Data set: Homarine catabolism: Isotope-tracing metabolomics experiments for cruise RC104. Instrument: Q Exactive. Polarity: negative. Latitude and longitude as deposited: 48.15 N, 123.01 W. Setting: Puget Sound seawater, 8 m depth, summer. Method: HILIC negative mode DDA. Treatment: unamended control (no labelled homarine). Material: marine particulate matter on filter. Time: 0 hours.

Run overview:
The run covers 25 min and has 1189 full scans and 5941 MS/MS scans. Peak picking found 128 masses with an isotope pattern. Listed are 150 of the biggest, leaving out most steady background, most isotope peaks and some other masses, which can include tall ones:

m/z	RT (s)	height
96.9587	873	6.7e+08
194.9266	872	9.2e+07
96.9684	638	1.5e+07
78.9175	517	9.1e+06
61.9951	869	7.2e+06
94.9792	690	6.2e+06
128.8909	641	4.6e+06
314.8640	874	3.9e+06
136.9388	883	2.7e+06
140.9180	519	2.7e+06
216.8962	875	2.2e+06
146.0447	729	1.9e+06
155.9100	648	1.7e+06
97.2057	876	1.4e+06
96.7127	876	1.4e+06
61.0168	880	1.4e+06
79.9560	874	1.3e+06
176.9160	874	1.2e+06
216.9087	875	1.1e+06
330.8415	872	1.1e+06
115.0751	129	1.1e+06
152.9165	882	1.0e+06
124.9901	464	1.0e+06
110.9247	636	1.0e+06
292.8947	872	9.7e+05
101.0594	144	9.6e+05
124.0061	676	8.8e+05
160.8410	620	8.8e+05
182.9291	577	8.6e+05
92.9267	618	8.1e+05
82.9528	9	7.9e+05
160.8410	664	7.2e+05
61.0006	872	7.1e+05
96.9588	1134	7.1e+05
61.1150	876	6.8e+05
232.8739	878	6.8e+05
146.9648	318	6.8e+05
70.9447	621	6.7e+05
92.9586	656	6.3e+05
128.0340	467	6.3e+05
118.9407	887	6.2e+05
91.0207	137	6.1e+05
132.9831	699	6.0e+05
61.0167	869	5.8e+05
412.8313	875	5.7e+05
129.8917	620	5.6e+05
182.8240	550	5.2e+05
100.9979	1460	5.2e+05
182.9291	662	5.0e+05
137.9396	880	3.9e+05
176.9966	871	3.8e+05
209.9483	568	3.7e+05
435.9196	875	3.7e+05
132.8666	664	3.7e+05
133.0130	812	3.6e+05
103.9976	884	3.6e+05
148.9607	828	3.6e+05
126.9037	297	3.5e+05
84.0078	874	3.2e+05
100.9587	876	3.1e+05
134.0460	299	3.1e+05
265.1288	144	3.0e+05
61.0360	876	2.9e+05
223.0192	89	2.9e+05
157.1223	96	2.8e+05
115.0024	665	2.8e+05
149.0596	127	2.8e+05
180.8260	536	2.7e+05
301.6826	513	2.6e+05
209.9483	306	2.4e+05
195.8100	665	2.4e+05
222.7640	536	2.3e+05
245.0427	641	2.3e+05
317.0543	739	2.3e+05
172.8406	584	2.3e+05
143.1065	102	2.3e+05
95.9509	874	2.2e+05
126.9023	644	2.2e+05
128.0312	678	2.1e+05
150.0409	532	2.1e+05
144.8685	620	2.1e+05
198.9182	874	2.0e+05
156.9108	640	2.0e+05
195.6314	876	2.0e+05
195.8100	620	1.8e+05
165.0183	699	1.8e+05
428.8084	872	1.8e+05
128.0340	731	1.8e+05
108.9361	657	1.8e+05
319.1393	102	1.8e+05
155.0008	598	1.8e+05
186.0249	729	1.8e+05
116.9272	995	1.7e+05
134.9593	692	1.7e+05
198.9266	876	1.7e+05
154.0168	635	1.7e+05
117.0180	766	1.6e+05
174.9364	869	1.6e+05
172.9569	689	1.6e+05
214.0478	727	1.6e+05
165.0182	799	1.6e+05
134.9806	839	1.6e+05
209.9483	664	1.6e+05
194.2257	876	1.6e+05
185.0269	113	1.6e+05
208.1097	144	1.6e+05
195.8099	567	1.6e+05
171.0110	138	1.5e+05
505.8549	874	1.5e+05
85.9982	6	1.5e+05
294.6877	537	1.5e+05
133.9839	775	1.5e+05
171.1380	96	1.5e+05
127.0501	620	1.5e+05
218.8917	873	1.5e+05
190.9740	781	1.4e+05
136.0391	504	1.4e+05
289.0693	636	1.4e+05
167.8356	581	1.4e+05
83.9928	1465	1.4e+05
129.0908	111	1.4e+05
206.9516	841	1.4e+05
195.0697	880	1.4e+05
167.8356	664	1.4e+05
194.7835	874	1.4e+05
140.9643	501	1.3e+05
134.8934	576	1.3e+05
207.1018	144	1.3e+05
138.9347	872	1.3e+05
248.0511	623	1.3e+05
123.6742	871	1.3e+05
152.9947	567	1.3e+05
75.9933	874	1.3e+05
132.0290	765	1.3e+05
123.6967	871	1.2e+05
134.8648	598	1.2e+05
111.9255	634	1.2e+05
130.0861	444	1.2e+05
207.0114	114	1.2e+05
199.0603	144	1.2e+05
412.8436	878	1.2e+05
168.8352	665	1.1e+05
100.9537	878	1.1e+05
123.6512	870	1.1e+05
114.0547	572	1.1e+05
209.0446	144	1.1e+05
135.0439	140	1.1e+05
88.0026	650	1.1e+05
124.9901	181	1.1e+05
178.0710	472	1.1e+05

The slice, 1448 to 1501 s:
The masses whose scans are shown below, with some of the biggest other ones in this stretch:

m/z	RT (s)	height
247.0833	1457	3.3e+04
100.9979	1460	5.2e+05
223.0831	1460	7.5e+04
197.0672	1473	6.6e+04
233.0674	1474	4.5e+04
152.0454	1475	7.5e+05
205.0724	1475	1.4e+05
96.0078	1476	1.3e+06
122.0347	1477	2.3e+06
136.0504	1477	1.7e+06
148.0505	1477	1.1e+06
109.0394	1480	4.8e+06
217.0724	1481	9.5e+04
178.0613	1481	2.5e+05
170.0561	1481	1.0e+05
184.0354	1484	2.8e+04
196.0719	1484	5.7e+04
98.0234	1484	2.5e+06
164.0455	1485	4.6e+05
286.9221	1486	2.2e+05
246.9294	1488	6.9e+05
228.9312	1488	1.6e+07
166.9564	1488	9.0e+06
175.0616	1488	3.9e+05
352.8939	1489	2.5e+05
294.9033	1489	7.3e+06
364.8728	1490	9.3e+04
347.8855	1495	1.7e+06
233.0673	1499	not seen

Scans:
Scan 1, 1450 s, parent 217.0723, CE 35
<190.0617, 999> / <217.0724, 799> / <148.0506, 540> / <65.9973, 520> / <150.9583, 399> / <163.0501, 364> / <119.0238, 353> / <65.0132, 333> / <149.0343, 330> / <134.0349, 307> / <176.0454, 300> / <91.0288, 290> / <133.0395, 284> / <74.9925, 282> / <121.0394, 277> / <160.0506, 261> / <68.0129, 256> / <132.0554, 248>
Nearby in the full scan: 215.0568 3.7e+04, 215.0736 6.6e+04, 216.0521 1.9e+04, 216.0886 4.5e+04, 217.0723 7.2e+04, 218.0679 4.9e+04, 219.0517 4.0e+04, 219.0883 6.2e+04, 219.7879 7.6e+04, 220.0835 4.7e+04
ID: Best ion formula, uncertain: C10H9N4O2-. Possibly formed in the source.

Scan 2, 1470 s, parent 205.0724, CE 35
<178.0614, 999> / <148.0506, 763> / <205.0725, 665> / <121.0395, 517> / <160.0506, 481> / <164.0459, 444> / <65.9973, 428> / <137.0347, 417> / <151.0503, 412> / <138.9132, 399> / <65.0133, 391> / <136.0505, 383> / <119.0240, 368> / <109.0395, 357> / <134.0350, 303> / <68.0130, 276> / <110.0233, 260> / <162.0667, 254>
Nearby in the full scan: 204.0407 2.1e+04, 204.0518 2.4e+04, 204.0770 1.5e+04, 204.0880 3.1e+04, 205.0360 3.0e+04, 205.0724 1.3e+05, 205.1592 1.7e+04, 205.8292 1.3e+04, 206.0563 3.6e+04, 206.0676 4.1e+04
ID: Best ion formula, uncertain: C9H9N4O2-. Possibly formed in the source.

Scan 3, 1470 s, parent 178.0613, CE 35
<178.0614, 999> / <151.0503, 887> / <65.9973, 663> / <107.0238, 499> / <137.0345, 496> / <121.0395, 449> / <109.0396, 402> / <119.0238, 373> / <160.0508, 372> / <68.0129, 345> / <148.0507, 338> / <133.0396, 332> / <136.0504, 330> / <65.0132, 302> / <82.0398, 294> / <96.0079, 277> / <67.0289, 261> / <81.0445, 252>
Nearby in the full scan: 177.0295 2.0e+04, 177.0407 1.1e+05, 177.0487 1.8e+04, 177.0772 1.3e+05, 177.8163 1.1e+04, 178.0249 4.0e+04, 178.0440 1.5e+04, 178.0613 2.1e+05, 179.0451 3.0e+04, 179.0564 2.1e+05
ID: Best ion formula, uncertain: C8H8N3O2-. The call may need more than this one scan.

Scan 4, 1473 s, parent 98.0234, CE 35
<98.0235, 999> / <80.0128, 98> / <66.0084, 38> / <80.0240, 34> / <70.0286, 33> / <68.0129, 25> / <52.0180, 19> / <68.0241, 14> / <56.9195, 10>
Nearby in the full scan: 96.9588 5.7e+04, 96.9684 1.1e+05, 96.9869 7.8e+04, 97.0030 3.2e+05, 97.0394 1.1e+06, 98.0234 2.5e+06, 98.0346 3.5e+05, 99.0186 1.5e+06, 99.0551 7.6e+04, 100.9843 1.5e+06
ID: Precursor loses H2O to 80.0128, CO to 70.0286, CH2O to 68.0129, CH2O2 to 52.0180.

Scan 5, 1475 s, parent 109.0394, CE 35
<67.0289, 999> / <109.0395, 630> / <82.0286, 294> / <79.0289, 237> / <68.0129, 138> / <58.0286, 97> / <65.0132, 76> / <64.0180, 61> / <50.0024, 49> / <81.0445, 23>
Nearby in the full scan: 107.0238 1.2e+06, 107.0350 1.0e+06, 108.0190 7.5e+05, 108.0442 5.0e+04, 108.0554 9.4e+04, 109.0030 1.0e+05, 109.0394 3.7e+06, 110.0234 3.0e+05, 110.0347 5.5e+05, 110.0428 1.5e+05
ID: Precursor loses HCN to 82.0286, CH2O to 79.0289, C2H2O to 67.0289.

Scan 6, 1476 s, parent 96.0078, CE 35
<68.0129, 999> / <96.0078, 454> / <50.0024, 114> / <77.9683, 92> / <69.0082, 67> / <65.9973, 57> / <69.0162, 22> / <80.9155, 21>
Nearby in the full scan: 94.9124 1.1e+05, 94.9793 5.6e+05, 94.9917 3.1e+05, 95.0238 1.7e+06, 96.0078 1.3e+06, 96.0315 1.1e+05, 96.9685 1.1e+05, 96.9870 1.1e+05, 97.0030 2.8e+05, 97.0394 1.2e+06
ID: Precursor loses CO to 68.0129, CH2O2 to 50.0024.

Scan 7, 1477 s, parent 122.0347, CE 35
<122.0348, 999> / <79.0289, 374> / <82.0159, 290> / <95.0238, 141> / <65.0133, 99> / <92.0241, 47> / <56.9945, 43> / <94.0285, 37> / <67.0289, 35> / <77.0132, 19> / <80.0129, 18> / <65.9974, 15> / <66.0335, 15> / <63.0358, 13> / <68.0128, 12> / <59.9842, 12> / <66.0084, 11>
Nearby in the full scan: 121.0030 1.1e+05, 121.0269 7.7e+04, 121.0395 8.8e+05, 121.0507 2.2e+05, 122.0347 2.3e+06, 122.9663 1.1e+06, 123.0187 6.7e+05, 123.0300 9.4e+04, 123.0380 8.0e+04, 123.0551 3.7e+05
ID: Precursor loses HCN to 95.0238, CH2O to 92.0241, HNCO to 79.0289.

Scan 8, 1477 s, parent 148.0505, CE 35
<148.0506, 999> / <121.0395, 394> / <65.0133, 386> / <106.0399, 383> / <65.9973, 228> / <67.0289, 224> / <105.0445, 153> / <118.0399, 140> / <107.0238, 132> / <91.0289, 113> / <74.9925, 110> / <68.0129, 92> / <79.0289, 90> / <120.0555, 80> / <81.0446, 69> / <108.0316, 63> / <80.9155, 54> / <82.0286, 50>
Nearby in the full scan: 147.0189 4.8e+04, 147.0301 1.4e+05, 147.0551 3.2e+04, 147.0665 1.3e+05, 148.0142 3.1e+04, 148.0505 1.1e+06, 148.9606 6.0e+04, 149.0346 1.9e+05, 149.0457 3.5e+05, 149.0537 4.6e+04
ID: Precursor loses HCN to 121.0395, CH2O to 118.0399, C2H2O to 106.0399, HNCO to 105.0445.

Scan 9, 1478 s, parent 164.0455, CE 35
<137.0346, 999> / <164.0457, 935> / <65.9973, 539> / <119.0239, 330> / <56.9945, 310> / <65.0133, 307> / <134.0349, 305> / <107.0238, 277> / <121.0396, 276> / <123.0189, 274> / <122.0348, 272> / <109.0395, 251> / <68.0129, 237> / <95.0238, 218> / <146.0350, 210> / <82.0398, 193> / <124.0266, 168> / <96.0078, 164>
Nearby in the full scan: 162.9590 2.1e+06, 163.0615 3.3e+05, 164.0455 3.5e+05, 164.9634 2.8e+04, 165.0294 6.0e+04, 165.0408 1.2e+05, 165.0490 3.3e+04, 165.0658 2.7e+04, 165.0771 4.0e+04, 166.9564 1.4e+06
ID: Precursor loses HCN to 137.0346, CH2O to 134.0349, HNCO to 121.0396, CH3NO to 119.0239.

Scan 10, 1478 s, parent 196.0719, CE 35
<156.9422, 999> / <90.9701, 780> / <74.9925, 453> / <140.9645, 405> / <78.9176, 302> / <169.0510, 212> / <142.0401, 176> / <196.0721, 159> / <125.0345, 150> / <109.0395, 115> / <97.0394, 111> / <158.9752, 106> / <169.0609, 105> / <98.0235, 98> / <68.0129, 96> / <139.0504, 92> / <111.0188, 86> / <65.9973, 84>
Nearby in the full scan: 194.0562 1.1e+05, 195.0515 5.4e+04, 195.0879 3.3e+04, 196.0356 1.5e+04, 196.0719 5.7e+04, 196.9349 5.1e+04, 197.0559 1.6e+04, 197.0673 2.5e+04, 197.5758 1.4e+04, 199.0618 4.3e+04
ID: Best ion formula, uncertain: C8H10N3O3-. Another ion of the same compound would help confirm this. Some main peaks are unassigned, so the spectrum may be mixed.

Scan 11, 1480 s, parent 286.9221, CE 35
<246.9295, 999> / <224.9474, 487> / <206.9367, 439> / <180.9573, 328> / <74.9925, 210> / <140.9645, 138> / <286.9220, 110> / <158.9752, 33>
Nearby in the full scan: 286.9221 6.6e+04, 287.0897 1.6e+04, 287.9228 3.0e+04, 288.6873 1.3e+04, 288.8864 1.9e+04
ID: Reads as inorganic or metal-containing ion.

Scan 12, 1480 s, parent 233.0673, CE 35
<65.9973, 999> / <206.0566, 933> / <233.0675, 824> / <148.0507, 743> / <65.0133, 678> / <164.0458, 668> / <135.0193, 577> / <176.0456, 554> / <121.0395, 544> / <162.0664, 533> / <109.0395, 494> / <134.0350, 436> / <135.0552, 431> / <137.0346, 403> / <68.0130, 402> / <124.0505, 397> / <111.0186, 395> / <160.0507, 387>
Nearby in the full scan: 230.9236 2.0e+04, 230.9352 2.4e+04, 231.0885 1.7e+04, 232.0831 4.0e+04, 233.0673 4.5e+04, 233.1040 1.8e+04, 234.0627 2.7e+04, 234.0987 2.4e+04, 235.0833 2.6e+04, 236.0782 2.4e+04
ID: Precursor loses HCN to 206.0566.

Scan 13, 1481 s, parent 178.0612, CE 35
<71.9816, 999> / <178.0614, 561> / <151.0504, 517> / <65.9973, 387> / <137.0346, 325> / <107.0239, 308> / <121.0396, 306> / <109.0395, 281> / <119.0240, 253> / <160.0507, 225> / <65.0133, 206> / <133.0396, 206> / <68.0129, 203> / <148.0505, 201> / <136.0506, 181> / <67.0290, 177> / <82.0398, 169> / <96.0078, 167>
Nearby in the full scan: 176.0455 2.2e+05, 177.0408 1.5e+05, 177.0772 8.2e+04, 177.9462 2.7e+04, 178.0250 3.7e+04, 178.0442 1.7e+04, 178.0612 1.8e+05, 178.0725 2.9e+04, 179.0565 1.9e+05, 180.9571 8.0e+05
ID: Best ion formula, uncertain: C8H8N3O2-. The call may need more than this one scan.

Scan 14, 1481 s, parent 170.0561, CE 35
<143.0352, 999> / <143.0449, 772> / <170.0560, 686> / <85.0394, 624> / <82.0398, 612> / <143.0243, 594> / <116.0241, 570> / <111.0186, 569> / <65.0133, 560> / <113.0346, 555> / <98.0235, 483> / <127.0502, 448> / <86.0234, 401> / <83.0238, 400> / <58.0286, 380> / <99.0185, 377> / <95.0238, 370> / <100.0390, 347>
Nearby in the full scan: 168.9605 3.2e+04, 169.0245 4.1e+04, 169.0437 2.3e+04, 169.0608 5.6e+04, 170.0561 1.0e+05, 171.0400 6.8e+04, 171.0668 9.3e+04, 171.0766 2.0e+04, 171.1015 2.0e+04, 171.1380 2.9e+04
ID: Precursor loses HCN to 143.0449, HNCO to 127.0502, 3 H2O to 116.0241, C2H5NO2 to 95.0238.

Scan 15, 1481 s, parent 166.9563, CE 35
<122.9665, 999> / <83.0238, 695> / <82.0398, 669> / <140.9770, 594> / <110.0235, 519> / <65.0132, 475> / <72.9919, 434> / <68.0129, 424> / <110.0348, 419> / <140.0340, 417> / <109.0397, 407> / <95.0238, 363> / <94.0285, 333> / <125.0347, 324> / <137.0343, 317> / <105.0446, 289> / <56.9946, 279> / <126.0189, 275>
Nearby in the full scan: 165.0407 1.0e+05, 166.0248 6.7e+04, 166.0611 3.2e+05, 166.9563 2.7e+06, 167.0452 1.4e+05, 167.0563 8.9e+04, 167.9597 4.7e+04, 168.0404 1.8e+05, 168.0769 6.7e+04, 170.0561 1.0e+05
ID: Reads as inorganic or metal-containing ion. This scan alone may not settle the call.

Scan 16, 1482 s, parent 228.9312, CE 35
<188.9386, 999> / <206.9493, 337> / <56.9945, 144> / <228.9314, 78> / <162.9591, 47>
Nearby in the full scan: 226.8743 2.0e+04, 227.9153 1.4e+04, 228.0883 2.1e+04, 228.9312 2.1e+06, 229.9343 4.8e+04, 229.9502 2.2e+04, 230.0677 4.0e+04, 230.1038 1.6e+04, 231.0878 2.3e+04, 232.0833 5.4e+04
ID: Reads as inorganic or metal-containing ion.

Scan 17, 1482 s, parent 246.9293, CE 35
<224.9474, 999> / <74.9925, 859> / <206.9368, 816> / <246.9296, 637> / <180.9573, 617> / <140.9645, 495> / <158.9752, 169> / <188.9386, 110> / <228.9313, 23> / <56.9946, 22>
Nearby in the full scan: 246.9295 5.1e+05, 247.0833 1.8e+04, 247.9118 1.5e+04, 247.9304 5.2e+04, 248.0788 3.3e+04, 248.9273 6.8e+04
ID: Reads as inorganic or metal-containing ion.

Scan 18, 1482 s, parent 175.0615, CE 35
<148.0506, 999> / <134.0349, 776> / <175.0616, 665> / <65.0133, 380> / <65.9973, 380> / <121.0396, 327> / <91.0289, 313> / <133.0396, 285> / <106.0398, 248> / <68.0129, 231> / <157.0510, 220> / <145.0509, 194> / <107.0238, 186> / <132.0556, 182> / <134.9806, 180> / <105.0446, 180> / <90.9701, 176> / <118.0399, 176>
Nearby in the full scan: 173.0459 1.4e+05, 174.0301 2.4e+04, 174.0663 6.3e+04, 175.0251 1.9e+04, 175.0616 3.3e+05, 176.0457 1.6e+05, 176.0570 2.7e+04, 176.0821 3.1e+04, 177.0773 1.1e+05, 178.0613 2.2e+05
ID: Best ion formula, uncertain: C7H11O5-. Some main peaks are unassigned, so the spectrum may be mixed.

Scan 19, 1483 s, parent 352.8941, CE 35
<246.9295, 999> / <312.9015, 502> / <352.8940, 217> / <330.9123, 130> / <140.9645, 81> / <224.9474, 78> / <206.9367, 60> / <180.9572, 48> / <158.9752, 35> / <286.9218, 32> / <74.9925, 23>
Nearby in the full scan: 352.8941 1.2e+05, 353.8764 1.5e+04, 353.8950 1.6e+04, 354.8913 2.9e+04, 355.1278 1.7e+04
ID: Reads as inorganic or metal-containing ion.

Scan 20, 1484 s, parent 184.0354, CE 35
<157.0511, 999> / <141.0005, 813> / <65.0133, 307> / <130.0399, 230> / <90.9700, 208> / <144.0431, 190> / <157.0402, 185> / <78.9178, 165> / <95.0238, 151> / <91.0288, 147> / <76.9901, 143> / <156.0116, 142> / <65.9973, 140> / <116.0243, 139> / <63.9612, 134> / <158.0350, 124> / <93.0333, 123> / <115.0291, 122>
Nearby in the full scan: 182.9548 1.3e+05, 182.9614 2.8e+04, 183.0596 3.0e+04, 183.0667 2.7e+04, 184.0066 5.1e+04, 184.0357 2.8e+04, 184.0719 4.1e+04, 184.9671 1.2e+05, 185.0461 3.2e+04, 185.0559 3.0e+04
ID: Not annotated. The spectrum may be mixed.

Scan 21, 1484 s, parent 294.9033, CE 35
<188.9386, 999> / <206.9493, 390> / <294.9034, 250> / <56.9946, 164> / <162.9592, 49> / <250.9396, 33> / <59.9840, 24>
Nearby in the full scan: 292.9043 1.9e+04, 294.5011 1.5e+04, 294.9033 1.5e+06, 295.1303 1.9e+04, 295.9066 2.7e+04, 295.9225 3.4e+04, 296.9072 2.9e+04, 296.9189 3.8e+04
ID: Reads as inorganic or metal-containing ion.

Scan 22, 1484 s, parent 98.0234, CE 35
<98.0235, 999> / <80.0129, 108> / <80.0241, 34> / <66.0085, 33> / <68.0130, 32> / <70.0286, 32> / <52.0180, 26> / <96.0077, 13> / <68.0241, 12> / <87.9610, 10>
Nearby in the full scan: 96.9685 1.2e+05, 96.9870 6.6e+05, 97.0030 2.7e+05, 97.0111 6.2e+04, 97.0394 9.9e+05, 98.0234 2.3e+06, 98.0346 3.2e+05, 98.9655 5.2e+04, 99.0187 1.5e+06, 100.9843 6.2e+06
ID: Precursor loses H2O to 80.0129, CO to 70.0286, CH2O to 68.0130, CH2O2 to 52.0180.

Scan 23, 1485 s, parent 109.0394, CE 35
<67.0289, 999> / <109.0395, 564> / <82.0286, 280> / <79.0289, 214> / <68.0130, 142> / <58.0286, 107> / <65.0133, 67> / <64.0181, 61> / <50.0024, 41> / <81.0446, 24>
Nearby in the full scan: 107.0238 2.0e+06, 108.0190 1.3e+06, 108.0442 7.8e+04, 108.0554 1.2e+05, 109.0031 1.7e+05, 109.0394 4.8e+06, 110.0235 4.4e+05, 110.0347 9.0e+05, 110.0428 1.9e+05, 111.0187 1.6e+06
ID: Precursor loses HCN to 82.0286, CH2O to 79.0289, C2H2O to 67.0289.

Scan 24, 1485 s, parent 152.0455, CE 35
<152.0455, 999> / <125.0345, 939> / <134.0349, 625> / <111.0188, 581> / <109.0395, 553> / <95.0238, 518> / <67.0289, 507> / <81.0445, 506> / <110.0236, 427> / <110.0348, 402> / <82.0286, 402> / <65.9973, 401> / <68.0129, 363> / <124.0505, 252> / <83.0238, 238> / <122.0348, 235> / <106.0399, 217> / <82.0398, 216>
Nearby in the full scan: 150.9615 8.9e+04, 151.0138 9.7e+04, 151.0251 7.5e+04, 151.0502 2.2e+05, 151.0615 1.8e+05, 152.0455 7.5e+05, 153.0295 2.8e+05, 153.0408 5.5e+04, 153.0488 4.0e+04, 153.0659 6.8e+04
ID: Best ion formula, uncertain: C6H6N3O2-.

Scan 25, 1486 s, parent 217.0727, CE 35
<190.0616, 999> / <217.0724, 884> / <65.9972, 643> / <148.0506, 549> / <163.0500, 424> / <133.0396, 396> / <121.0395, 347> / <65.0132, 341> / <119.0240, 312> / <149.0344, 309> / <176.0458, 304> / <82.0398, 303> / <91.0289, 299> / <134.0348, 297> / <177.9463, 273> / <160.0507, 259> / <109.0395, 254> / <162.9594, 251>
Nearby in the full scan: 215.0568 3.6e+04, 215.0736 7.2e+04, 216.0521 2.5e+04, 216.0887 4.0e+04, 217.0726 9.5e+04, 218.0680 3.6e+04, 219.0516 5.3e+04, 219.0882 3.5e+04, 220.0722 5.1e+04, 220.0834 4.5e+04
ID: Best ion formula, uncertain: C10H9N4O2-. Possibly formed in the source.

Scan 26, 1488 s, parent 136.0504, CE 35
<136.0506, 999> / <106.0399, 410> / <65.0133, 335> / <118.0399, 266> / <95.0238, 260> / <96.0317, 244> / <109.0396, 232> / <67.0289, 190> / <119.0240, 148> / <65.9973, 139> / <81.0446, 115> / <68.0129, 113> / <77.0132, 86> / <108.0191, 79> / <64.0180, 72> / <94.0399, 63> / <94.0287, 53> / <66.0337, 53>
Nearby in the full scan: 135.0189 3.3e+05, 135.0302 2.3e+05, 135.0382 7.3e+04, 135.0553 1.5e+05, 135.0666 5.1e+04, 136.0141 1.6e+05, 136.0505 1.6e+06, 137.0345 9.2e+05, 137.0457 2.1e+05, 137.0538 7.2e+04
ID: Precursor loses NH3 to 119.0240, H2O to 118.0399, HCN to 109.0396, CH2O to 106.0399.

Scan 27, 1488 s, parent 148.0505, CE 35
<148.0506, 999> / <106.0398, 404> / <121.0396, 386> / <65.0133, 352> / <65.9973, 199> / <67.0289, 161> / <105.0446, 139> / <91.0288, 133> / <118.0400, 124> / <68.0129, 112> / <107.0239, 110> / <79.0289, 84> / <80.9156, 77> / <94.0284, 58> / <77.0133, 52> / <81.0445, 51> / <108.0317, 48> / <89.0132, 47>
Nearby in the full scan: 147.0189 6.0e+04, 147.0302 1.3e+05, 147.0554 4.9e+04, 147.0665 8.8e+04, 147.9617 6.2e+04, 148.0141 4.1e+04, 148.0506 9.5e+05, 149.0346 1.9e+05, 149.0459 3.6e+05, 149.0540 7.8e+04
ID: Precursor loses HCN to 121.0396, CH2O to 118.0400, C2H2O to 106.0398, HNCO to 105.0446.

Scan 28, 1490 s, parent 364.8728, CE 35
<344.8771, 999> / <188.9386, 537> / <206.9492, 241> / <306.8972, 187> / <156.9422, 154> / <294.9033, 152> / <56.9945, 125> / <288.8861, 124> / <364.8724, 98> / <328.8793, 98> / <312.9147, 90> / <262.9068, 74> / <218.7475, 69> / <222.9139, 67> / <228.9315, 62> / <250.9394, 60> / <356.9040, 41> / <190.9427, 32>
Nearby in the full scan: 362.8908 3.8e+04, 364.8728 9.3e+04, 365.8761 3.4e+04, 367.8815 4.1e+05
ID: Reads as inorganic or metal-containing ion.

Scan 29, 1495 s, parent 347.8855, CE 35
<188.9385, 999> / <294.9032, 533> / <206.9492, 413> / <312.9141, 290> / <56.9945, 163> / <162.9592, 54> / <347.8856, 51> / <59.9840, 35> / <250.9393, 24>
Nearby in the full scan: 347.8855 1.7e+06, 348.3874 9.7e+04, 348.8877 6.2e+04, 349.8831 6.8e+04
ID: Reads as inorganic or metal-containing ion.

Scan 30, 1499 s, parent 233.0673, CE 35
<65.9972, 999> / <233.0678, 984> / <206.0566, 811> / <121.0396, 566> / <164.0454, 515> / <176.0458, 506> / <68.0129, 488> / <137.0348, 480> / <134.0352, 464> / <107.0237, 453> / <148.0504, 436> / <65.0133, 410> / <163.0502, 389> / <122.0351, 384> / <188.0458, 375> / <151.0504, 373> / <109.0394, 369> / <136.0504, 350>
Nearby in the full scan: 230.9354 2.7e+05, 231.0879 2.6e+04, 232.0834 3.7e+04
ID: Precursor loses HCN to 206.0566, CH3NO to 188.0458.

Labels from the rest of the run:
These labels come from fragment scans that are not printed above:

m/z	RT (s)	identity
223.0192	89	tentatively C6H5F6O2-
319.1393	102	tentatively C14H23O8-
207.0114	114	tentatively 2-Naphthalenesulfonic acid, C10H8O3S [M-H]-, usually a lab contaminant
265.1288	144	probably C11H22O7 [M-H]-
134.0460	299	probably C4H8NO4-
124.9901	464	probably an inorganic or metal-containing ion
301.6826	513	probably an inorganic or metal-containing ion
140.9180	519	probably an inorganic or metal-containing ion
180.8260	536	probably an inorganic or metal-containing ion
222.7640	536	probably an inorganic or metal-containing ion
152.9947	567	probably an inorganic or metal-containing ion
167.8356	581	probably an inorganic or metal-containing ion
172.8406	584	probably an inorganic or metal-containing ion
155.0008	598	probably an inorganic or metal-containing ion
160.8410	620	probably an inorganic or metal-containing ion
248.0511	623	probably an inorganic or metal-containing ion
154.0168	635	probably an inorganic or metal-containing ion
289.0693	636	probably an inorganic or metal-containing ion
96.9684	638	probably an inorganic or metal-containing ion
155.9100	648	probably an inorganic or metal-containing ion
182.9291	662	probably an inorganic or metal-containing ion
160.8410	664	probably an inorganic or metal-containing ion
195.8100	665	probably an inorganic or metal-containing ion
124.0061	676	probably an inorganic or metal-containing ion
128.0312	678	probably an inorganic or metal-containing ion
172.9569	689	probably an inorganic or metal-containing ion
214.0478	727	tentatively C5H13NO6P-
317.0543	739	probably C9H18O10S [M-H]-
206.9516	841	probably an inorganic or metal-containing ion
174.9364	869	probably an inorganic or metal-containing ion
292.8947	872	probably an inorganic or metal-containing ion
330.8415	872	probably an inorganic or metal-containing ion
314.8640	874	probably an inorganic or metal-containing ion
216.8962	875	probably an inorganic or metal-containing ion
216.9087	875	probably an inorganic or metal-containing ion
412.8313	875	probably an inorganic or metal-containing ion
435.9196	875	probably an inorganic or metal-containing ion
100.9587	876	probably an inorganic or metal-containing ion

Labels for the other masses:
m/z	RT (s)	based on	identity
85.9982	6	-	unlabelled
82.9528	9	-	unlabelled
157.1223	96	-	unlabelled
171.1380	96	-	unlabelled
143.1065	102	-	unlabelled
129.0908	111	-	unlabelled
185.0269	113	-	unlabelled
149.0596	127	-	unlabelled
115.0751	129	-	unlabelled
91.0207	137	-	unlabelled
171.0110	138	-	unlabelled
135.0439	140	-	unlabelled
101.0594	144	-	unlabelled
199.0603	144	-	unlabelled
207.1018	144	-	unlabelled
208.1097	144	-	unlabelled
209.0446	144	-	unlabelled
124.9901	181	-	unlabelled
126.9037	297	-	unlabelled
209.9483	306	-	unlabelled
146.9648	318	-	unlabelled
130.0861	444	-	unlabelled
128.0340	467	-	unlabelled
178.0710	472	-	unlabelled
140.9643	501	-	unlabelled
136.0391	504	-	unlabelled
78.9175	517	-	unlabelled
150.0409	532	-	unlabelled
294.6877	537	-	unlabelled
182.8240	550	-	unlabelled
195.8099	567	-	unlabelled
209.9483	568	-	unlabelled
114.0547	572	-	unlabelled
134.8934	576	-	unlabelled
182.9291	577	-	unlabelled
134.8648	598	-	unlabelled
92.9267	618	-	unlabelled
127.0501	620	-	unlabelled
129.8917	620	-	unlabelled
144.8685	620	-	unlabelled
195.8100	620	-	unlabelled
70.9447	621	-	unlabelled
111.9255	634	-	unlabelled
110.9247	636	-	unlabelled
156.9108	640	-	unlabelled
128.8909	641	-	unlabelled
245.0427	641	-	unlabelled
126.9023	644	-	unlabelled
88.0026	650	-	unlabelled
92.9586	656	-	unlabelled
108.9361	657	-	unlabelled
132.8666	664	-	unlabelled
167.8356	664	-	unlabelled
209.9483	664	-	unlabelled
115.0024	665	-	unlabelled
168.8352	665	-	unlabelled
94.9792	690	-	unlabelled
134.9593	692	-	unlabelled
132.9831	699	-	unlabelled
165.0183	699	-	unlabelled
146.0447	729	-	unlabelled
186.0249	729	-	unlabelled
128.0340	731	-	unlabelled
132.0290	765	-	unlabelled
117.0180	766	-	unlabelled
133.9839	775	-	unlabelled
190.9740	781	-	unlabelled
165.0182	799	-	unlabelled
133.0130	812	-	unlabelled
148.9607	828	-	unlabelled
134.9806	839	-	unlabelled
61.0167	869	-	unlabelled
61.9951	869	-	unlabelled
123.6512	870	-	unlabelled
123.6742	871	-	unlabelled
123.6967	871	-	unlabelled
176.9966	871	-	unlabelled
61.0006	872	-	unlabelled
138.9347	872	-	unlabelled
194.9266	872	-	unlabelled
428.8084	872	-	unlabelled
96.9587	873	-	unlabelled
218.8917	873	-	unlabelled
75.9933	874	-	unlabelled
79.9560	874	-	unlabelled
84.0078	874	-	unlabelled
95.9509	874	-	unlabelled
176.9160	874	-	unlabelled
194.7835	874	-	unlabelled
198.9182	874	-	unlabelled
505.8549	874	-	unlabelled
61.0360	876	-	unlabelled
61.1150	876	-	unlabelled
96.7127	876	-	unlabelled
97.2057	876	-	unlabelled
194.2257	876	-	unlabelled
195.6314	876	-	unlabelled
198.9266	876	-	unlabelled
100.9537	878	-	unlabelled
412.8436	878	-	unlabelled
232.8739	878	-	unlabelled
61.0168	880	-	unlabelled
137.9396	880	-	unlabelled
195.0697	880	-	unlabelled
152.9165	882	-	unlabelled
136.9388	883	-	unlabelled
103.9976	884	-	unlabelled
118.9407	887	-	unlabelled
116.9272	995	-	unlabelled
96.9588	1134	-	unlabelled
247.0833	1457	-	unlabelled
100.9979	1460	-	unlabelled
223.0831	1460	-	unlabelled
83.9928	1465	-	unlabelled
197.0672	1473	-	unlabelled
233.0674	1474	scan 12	unlabelled
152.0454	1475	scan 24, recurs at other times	tentatively C6H6N3O2- (perhaps background, or a peak's tail)
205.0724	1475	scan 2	tentatively C9H9N4O2-
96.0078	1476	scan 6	unlabelled
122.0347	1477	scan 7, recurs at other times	unlabelled (perhaps background, or a peak's tail)
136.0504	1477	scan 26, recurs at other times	unlabelled (perhaps background, or a peak's tail)
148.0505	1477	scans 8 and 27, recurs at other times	unlabelled (perhaps background, or a peak's tail)
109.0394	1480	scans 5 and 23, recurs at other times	unlabelled (perhaps background, or a peak's tail)
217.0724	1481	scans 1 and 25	tentatively C10H9N4O2-
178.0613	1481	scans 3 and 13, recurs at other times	tentatively C8H8N3O2- (perhaps background, or a peak's tail)
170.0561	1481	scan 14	unlabelled
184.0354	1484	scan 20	unlabelled
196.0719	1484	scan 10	tentatively C8H10N3O3- (the spectrum may be mixed)
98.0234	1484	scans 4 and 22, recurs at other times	unlabelled (perhaps background, or a peak's tail)
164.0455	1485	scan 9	unlabelled
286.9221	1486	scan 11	probably an inorganic or metal-containing ion
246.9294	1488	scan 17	probably an inorganic or metal-containing ion
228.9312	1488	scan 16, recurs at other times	probably an inorganic or metal-containing ion (perhaps background, or a peak's tail)
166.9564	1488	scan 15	probably an inorganic or metal-containing ion
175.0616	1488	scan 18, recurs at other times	tentatively C7H11O5- (the spectrum may be mixed) (perhaps background, or a peak's tail)
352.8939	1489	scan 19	probably an inorganic or metal-containing ion
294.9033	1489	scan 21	probably an inorganic or metal-containing ion
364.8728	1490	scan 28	probably an inorganic or metal-containing ion
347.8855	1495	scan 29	probably an inorganic or metal-containing ion
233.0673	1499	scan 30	unlabelled